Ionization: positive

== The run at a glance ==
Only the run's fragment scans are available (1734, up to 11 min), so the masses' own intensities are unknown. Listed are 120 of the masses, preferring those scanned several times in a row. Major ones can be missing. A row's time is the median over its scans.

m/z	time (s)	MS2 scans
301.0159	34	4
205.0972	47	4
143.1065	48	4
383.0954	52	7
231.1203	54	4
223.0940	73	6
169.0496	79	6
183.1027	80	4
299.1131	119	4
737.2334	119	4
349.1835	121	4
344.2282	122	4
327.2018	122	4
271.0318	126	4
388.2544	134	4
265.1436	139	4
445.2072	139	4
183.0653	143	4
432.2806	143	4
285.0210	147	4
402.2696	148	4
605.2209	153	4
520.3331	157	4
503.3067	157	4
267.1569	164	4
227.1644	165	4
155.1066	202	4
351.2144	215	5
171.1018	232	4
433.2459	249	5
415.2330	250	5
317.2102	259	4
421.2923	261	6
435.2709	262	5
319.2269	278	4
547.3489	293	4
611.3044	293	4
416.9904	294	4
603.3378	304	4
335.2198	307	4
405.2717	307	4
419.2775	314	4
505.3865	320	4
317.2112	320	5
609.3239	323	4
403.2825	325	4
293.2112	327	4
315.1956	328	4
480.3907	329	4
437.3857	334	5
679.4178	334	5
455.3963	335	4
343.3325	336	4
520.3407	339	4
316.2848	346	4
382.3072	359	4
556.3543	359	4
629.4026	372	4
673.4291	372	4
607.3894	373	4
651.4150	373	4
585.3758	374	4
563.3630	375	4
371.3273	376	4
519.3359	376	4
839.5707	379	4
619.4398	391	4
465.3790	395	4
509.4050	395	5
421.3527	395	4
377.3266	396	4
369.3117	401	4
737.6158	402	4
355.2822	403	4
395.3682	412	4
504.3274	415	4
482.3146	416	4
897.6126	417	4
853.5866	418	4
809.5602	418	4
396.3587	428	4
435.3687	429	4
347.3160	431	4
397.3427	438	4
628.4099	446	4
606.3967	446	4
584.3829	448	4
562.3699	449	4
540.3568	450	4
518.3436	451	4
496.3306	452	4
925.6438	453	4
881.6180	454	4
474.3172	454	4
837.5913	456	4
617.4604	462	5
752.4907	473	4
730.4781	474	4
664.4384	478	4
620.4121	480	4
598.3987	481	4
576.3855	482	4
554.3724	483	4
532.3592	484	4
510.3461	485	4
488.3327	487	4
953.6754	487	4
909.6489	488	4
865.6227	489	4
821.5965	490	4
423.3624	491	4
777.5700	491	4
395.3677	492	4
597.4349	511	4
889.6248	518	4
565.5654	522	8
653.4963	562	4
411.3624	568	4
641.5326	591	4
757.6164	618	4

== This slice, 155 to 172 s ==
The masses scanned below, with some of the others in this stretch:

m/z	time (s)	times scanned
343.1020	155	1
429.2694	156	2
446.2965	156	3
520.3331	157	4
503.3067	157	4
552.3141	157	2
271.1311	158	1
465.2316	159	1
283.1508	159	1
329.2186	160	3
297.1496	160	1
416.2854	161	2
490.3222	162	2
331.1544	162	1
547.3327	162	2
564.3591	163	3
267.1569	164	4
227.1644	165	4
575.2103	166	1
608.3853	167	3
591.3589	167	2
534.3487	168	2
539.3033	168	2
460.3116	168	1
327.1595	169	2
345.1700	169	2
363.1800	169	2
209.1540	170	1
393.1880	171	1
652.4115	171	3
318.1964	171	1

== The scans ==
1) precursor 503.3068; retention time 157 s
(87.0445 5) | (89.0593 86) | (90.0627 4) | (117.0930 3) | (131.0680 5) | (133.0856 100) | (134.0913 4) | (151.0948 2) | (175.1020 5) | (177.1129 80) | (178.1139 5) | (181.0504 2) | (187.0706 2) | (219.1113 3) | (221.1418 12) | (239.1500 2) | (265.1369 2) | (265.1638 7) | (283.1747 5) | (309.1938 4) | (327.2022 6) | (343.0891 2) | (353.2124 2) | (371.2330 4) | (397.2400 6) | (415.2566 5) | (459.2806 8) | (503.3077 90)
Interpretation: Putatively undecaethylene glycol (C22H46O12, [M+H]+): OCCOCCOCCOCCOCCOCCOCCOCCOCCOCCOCCO.
Peak formulas, by exact mass: 503.3077 C22H47O12+ precursor; 459.2806 C20H43O11+; 327.2022 C14H31O8+; 283.1747 C12H27O7+; 265.1638 C12H25O6+; 89.0593 C4H9O2+; 87.0445 C4H7O2+

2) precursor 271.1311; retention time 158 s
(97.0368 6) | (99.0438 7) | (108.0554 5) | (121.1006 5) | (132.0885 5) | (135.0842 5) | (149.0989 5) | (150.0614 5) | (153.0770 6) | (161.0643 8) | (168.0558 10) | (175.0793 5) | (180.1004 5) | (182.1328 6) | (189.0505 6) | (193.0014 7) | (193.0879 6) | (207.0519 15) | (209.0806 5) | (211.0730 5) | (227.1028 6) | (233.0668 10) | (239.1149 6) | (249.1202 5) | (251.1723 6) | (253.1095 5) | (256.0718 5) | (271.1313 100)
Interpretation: Ion formula probably C15H20NaO3+. This scan alone may not settle the call.

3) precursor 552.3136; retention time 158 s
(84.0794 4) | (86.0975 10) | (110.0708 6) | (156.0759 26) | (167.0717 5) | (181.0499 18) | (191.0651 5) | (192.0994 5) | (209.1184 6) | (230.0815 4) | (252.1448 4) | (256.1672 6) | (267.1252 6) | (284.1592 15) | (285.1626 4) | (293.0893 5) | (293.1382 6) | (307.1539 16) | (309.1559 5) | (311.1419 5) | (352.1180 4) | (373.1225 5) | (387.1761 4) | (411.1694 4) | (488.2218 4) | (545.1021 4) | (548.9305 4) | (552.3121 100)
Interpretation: Ion formula probably C25H42N7O7+. This scan alone may not settle the call.
Peak formulas, by exact mass: 552.3121 C25H42N7O7+ precursor; 387.1761 C15H25N5O7+•; 307.1539 C17H23O5+; 284.1592 C13H22N3O4+; 267.1252 C17H17NO2+•; 230.0815 C13H12NO3+; 192.0994 C7H10N7+; 191.0651 C6H11N2O5+; 156.0759 C6H10N3O2+; 110.0708 C5H8N3+

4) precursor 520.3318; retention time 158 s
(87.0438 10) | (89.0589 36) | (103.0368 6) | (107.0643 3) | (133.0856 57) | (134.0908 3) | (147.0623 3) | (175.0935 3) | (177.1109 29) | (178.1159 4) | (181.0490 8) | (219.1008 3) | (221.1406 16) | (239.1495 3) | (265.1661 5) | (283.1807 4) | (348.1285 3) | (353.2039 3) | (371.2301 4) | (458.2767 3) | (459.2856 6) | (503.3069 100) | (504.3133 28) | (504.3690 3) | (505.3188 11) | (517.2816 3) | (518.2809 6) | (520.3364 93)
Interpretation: Elutes with scan 1, and together they fit one molecule, C22H46O12, as [M+H]+ there and [M+NH4]+ here. Going by this scan only: By mass alone: 89.0589 C4H9O2+, 87.0438 C4H7O2+. Often a marker: 89.0589 (polyethylene glycol unit); isomers are possible. No confident formula. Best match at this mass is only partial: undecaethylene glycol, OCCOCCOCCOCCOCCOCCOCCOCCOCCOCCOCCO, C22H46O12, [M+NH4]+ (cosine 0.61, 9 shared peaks).

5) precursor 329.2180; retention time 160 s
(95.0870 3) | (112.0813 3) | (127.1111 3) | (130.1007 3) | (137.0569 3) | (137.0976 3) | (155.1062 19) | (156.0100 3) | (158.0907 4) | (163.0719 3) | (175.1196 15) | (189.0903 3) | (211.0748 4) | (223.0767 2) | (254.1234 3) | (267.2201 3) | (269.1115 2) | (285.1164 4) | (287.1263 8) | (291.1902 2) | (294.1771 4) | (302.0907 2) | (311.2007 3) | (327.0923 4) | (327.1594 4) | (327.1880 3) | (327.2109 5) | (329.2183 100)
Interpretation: Ion formula probably C15H29N4O4+. This scan alone may not settle the call.

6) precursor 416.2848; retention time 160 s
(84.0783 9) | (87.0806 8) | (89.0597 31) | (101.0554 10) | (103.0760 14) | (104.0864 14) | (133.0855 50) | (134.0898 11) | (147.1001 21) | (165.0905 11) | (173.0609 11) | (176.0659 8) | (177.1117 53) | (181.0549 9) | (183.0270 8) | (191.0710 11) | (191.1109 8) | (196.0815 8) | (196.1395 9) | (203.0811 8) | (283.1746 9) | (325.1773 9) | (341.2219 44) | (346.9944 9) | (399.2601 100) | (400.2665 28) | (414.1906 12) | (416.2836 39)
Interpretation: Ion formula probably C18H42NO9+. Another ion of the same compound would help confirm this.
Peak formulas, by exact mass: 416.2836 C18H42NO9+ precursor; 399.2601 C18H39O9+; 283.1746 C12H27O7+; 196.0815 C6H14NO6+; 191.0710 C11H11O3+; 165.0905 C10H13O2+; 103.0760 C5H11O2+; 89.0597 C4H9O2+; 87.0806 C5H11O+

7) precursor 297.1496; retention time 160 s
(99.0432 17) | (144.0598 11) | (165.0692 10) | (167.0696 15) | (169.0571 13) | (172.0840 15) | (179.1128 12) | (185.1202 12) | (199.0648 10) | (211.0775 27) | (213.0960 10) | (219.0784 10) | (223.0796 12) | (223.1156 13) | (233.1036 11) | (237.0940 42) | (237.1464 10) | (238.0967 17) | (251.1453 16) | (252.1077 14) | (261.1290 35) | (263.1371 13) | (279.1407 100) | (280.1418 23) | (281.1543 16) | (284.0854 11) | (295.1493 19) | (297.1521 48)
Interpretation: Ion formula probably C19H21O3+. This scan alone may not settle the call.

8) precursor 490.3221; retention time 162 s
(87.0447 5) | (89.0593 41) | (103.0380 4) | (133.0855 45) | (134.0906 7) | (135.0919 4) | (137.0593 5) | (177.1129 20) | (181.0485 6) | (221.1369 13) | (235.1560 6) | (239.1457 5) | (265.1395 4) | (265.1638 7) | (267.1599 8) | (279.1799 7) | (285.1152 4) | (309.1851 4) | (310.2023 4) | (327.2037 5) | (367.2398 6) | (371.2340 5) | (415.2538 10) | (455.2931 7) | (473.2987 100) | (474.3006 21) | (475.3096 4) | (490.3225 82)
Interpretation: Ion formula probably C21H48NO11+. Another ion of the same compound would help confirm this.

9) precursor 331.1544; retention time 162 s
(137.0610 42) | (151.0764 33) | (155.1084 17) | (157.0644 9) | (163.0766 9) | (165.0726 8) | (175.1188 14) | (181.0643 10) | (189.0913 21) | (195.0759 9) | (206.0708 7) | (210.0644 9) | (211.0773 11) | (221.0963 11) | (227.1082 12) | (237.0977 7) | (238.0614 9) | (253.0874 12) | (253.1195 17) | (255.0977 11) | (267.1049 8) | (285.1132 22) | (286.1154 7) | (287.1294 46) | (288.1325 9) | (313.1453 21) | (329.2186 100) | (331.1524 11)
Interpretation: Composition C19H23O5+; not identified further. This scan alone may not settle the call.

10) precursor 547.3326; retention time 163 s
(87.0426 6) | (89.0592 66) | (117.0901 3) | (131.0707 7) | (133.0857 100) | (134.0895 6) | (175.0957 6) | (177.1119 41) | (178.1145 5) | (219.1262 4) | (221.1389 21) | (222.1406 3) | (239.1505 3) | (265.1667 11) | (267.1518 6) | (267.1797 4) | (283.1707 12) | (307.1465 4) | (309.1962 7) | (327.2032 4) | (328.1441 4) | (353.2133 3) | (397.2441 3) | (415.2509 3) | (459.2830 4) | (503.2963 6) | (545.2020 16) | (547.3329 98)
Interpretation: Tentatively dodecaethylene glycol, OCCOCCOCCOCCOCCOCCOCCOCCOCCOCCOCCOCCO (C24H50O13, [M+H]+).
Peak formulas, by exact mass: 547.3329 C24H51O13+ precursor; 221.1389 C10H21O5+; 175.0957 C8H15O4+; 131.0707 C6H11O3+; 89.0592 C4H9O2+
Candidates for C24H50O13 [M+H]+, with the chance of each: dodecaethylene glycol, OCCOCCOCCOCCOCCOCCOCCOCCOCCOCCOCCOCCO: 0.70; not listed: 0.30

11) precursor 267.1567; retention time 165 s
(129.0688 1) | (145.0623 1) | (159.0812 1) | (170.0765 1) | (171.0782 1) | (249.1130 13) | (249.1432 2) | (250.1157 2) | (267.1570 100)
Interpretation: Ion formula probably C13H24NaO4+. This scan alone may not settle the call.

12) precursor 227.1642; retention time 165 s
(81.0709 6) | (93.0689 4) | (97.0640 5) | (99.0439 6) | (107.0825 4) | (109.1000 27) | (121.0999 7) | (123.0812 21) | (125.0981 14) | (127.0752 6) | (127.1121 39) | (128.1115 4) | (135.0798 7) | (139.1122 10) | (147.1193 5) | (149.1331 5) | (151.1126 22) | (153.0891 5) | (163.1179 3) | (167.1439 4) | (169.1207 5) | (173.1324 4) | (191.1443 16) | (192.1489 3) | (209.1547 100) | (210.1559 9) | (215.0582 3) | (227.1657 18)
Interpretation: Composition C13H23O3+; not identified further. This scan alone may not settle the call.

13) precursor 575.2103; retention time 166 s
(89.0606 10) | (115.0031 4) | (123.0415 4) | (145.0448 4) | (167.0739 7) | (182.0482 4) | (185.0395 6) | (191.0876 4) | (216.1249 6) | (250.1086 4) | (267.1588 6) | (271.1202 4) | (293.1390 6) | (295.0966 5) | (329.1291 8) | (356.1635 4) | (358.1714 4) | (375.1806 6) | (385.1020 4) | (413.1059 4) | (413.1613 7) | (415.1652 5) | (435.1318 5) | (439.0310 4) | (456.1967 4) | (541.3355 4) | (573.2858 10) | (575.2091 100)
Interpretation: Ion formula probably C27H36NaO12+. This scan alone may not settle the call.

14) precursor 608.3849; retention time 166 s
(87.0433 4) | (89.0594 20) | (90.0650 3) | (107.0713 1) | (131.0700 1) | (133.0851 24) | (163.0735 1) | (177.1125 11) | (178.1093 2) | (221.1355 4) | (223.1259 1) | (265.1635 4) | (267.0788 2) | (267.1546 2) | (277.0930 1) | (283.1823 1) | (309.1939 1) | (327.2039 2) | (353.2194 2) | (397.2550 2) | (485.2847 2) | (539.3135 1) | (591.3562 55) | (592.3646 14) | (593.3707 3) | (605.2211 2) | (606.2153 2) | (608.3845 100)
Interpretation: Likely HO-PEG13-OH, OCCOCCOCCOCCOCCOCCOCCOCCOCCOCCOCCOCCOCCO (C26H54O14, [M+NH4]+).
Peak formulas, by exact mass: 608.3845 C26H58NO14+ precursor; 591.3562 C26H55O14+; 265.1635 C12H25O6+; 89.0594 C4H9O2+; 87.0433 C4H7O2+
Candidates for C26H54O14 [M+NH4]+, with the chance of each: HO-PEG13-OH, OCCOCCOCCOCCOCCOCCOCCOCCOCCOCCOCCOCCOCCO: 0.83; not listed: 0.17

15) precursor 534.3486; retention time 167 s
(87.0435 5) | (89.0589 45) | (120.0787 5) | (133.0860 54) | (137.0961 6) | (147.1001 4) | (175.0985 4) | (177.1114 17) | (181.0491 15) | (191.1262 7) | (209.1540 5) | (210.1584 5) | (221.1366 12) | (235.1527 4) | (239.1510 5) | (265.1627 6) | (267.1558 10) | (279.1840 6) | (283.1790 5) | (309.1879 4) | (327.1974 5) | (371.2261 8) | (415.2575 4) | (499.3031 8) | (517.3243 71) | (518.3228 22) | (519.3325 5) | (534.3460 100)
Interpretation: Ion formula probably C23H52NO12+. This scan alone may not settle the call.
Peak formulas, by exact mass: 534.3460 C23H52NO12+ precursor; 371.2261 C16H35O9+; 235.1527 C11H23O5+; 209.1540 C13H21O2+; 181.0491 C9H9O4+; 137.0961 C9H13O+; 89.0589 C4H9O2+; 87.0435 C4H7O2+

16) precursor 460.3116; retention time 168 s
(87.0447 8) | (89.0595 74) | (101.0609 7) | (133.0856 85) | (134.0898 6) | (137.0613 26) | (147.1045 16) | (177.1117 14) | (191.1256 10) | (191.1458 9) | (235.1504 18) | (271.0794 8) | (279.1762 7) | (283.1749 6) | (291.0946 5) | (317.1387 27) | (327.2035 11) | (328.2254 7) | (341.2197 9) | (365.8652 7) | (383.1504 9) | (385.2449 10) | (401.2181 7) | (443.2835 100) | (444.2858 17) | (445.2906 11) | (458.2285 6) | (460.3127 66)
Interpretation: Mass differences fit NH3 to 443.2835. By mass alone: 89.0595 C4H9O2+. Often a marker: 89.0595 (polyethylene glycol unit); isomers are possible. No confident formula. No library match.

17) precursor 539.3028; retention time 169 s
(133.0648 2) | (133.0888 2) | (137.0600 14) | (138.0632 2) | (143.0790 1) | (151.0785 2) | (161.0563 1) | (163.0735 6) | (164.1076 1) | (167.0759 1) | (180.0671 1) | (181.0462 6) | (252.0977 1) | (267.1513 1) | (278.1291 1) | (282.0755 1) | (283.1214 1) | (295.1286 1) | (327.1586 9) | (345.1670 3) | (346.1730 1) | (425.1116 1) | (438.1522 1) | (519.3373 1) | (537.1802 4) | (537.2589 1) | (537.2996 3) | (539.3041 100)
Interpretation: Ion formula probably C23H48NaO12+. Another ion of the same compound would help confirm this.

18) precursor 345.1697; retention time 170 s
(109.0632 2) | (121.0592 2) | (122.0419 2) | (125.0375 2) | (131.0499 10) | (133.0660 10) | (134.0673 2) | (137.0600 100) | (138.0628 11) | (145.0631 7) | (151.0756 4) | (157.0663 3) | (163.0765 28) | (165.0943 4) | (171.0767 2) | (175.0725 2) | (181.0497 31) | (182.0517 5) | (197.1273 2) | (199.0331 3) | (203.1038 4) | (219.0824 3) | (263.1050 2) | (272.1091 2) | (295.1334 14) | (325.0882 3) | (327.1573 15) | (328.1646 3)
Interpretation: Composition C20H25O5+; not identified further. This scan alone may not settle the call.
Peak formulas, by exact mass: 327.1573 C20H23O4+; 295.1334 C19H19O3+; 181.0497 C9H9O4+; 151.0756 C9H11O2+; 137.0600 C8H9O2+; 131.0499 C9H7O+
Candidates, with the chance of each: 3,4-Divanillyltetrahydrofuran, COc1cc(CC2COCC2Cc2ccc(O)c(OC)c2)ccc1O as [M+H]+: 0.07; Secoisolariciresinol, COc1cc(CC(CO)C(CO)Cc2ccc(O)c(OC)c2)ccc1O as [M+H-H2O]+: 0.05; not listed: 0.88

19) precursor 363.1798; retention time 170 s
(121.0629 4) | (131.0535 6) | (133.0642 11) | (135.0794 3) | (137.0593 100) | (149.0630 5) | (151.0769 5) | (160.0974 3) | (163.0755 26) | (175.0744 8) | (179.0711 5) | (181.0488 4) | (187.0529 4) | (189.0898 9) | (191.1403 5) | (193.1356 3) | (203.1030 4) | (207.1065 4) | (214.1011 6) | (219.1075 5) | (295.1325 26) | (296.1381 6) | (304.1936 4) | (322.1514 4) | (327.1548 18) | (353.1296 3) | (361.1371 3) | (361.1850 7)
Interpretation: [M+H]+ of C20H26O6; a weak lead is Secoisolariciresinol, COc1cc(CC(CO)C(CO)Cc2ccc(O)c(OC)c2)ccc1O or something close to it. This scan alone may not settle the call.
Peak formulas, by exact mass: 295.1325 C19H19O3+; 175.0744 C11H11O2+; 163.0755 C10H11O2+; 137.0593 C8H9O2+; 133.0642 C9H9O+
Candidates for C20H26O6 [M+H]+, with the chance of each: Secoisolariciresinol, COc1cc(CC(CO)C(CO)Cc2ccc(O)c(OC)c2)ccc1O: 0.32; Tetrahydrodehydrodiconiferyl alcohol, COc1cc(CC(CO)c2cc(CCCO)cc(OC)c2O)ccc1O: 0.11; COc1cc(CC(CO)C(CO)Cc2ccc(O)c(CO)c2)ccc1O: 0.06; not listed: 0.51

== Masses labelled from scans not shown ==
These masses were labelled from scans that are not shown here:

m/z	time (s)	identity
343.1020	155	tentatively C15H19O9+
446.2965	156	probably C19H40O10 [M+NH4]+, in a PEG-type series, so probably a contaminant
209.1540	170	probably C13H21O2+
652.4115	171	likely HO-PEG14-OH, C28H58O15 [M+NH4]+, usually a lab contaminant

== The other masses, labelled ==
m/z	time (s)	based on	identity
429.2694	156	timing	probably [M+H]+ of the molecule that gives 446.2965 (C19H40O10), in a PEG-type series, so probably a contaminant
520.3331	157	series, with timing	probably [M+NH4]+ of the molecule that gives 503.3067 (putatively undecaethylene glycol), usually a lab contaminant
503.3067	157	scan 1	putatively undecaethylene glycol, C22H46O12 [M+H]+, usually a lab contaminant
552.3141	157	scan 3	tentatively C25H42N7O7+
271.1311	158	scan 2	tentatively C15H20NaO3+
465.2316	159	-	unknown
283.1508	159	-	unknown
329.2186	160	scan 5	tentatively C15H29N4O4+
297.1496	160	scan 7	tentatively C19H21O3+
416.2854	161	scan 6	tentatively C18H42NO9+, in a PEG-type series, so probably a contaminant
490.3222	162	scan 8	tentatively C21H48NO11+, in a PEG-type series, so probably a contaminant
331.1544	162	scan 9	probably C19H23O5+
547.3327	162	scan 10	tentatively dodecaethylene glycol, C24H50O13 [M+H]+, usually a lab contaminant
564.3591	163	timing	probably [M+NH4]+ of the molecule that gives 547.3327 (tentatively dodecaethylene glycol), usually a lab contaminant
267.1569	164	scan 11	tentatively C13H24NaO4+
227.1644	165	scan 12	probably C13H23O3+
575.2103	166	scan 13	tentatively C27H36NaO12+
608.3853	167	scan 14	likely HO-PEG13-OH, C26H54O14 [M+NH4]+, usually a lab contaminant
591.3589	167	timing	probably [M+H]+ of the molecule that gives 608.3853 (likely HO-PEG13-OH), usually a lab contaminant
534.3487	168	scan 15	tentatively C23H52NO12+, in a PEG-type series, so probably a contaminant
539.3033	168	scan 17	tentatively C23H48NaO12+
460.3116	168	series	probably a PEG-type polymer or detergent, one of a series 44.026 Da apart in neutral mass
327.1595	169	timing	probably [M+H-2H2O]+ of the molecule that gives 363.1800 (tentatively Secoisolariciresinol or an isomer)
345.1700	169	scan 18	probably C20H25O5+
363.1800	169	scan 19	tentatively Secoisolariciresinol or an isomer, C20H26O6 [M+H]+
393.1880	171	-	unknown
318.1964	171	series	probably a PEG-type polymer or detergent, one of a series 44.026 Da apart in neutral mass

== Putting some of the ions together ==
- At 156 s, 2 masses probably come from one molecule, C19H40O10, in a PEG-type series, so probably a contaminant: 446.2965 [M+NH4]+ and 429.2694 [M+H]+.
- At 157 s, 2 masses probably come from one molecule, putatively undecaethylene glycol (C22H46O12), usually a lab contaminant: 503.3067 [M+H]+ and 520.3331 [M+NH4]+.
- At 162 s, 2 masses probably come from one molecule, tentatively dodecaethylene glycol (C24H50O13), usually a lab contaminant: 547.3327 [M+H]+ and 564.3591 [M+NH4]+.
- At 167 s, 2 masses probably come from one molecule, likely HO-PEG13-OH (C26H54O14), usually a lab contaminant: 608.3853 [M+NH4]+ and 591.3589 [M+H]+.
- At 169 s, 2 masses probably come from one molecule, tentatively Secoisolariciresinol or an isomer (C20H26O6): 363.1800 [M+H]+ and 327.1595 [M+H-2H2O]+.